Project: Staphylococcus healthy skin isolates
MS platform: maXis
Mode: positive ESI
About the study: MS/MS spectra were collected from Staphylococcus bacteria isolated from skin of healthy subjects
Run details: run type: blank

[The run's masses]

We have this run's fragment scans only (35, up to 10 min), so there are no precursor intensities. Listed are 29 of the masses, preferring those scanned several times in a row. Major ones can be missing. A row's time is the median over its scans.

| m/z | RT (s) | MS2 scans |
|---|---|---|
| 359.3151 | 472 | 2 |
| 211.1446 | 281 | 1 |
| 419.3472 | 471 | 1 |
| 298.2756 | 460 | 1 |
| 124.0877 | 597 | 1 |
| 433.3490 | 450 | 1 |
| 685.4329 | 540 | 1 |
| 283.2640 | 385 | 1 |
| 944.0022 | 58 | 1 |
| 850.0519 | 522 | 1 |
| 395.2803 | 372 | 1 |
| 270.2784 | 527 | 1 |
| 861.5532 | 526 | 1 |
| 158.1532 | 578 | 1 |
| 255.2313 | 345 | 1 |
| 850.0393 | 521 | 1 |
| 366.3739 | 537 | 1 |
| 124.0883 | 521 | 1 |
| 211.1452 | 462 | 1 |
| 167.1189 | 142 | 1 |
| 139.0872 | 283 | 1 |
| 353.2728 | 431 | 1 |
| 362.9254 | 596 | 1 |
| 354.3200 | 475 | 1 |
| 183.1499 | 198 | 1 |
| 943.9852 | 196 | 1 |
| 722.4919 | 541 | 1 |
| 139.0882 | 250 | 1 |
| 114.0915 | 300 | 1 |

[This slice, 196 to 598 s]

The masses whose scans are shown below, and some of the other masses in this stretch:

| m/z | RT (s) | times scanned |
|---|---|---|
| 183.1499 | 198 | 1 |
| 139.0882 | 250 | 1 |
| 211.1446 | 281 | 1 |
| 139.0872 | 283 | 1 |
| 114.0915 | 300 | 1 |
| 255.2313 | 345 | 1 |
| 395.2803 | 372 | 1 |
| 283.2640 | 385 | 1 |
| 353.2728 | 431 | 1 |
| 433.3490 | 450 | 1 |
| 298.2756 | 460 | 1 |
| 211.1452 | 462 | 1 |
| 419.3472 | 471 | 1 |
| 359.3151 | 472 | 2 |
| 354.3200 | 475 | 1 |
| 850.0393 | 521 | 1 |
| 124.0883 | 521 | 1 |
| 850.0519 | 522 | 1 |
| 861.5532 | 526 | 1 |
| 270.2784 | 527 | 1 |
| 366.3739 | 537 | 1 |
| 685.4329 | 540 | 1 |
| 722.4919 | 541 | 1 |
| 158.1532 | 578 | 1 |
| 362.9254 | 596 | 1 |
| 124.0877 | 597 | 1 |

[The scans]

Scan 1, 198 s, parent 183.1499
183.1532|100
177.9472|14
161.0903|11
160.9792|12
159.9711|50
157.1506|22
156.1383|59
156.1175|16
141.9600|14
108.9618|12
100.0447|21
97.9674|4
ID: Neutral losses: HCN to 156.1383. No confident formula. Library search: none.

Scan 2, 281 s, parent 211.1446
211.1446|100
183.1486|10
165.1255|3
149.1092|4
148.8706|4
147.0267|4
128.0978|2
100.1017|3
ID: Composition C11H19N2O2+; not identified further. A better scan would help confirm this.

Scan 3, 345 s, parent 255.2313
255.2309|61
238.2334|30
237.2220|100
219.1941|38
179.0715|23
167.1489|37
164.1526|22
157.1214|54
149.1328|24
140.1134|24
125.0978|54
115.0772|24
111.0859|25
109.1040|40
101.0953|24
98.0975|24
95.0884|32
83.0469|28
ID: Tentatively the lipid FA 16:1 (C16H30O2, [M+H]+). Some main peaks are unassigned, so the spectrum may be mixed.

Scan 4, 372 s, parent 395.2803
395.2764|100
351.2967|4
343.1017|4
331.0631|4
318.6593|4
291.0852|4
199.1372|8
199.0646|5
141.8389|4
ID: Best ion formula, uncertain: C21H40NaO5+. This ion alone may not settle the call.

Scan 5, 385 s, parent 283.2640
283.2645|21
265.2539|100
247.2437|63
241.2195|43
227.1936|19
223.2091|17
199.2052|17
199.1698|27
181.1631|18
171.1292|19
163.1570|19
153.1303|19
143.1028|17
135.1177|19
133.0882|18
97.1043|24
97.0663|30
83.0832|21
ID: Best ion formula, uncertain: C18H35O2+. Some main peaks are unassigned, so the spectrum may be mixed.

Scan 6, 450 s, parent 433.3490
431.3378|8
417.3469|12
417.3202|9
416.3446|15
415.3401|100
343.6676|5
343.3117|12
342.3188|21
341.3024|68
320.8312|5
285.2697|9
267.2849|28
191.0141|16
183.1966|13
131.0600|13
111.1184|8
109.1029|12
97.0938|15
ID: Best ion formula, uncertain: C24H49O6+. Confidence 0.56.
Peak assignments: 109.1029 C8H13+; 111.1184 C8H15+; 341.3024 C21H41O3+; 415.3401 C24H47O5+; 417.3202 C23H45O6+
Ranked candidates for C24H48O6 [M+H]+: 0.41 3-(2,3-Dihydroxypropoxy)-2-hydroxypropyl stearate, CCCCCCCCCCCCCCCCCC(=O)OCC(O)COCC(O)CO; 0.59 not listed

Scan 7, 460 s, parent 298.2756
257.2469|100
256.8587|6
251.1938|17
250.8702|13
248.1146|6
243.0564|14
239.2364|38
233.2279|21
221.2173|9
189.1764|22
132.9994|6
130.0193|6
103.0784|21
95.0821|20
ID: Composition C18H36NO2+; not identified further. A better scan would help confirm this. Confidence 0.91.
Peak assignments: 233.2279 C17H29+; 239.2364 C16H31O+; 257.2469 C16H33O2+

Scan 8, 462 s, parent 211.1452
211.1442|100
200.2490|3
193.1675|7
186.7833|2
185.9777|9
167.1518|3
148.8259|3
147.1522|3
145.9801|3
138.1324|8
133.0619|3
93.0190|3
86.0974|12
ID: Composition C11H19N2O2+; not identified further. A better scan would help confirm this.

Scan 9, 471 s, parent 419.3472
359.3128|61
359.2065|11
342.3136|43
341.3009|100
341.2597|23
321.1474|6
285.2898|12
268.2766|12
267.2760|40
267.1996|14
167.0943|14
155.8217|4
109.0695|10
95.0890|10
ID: Neutral losses: C6H6 to 341.3009. No confident formula. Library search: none.

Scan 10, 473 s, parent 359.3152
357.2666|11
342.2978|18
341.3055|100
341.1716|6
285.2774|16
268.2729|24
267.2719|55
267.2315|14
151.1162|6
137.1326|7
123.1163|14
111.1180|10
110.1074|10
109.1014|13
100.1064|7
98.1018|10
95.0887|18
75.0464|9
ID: Likely the lipid MG 18:0 (C21H42O4, [M+H]+). A better scan would help confirm this. Confidence 0.71.
Peak assignments: 109.1014 C8H13+; 111.1180 C8H15+; 123.1163 C9H15+; 137.1326 C10H17+; 285.2774 C18H37O2+; 341.3055 C21H41O3+

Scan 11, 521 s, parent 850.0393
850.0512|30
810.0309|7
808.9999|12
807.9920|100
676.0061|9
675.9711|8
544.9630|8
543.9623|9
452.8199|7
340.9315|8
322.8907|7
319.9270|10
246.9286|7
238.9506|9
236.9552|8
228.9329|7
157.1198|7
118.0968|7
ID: Neutral losses: C3H6 to 807.9920. By mass alone: 118.0968 C4H12N3O+. No confident formula. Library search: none.

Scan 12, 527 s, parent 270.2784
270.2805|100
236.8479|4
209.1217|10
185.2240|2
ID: Best ion formula, uncertain: C17H36NO+. A better scan would help confirm this.

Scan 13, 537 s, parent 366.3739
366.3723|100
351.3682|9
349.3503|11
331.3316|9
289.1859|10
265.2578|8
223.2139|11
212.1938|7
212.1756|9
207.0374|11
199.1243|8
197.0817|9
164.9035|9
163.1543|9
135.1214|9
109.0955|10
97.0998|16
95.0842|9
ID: Best ion formula, uncertain: C24H48NO+. A better scan would help confirm this.

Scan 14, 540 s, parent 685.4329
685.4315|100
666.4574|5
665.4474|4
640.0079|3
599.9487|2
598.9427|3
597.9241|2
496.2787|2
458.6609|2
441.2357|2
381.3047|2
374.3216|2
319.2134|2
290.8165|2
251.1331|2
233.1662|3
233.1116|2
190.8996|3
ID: Composition C42H63NaO4P+; not identified further. This ion alone may not settle the call.

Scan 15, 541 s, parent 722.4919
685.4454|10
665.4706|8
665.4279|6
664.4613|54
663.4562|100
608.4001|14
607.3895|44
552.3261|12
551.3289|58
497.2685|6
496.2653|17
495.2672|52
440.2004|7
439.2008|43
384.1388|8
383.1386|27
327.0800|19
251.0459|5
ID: Best ion formula, uncertain: C44H69NO5P+. Confidence 0.58.
Peak assignments: 439.2008 C26H32O4P+; 440.2004 C25H31NO4P+; 495.2672 C30H40O4P+; 496.2653 C29H39NO4P+; 551.3289 C34H48O4P+; 552.3261 C33H47NO4P+; 607.3895 C38H56O4P+; 663.4562 C42H64O4P+; 665.4279 C41H62O5P+; 665.4706 C42H66O4P+

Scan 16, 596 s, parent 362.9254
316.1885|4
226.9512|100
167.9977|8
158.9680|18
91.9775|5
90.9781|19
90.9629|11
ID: Likely salt cluster ion. Confidence 0.80.

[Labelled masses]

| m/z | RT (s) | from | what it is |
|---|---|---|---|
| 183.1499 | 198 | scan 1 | unknown |
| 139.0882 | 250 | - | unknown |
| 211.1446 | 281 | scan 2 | probably C11H19N2O2+ |
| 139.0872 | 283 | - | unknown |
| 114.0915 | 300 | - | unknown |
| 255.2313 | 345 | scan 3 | tentatively FA 16:1, C16H30O2 [M+H]+ (the spectrum may be mixed) |
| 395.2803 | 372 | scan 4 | tentatively C21H40NaO5+ |
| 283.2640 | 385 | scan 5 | tentatively C18H35O2+ (the spectrum may be mixed) |
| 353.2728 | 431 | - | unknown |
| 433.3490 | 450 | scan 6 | tentatively C24H49O6+ |
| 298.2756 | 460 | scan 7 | probably C18H36NO2+ |
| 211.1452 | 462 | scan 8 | probably C11H19N2O2+ |
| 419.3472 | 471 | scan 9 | unknown |
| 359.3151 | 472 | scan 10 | likely MG 18:0, C21H42O4 [M+H]+ |
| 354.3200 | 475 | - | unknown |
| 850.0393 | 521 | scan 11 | unknown |
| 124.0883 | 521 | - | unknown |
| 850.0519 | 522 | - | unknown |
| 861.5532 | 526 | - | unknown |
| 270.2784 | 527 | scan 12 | tentatively C17H36NO+ |
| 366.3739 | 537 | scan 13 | tentatively C24H48NO+ |
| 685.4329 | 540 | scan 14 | probably C42H63NaO4P+ |
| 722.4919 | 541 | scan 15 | tentatively C44H69NO5P+ |
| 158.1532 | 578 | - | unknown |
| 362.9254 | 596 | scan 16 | probably a salt cluster ion |
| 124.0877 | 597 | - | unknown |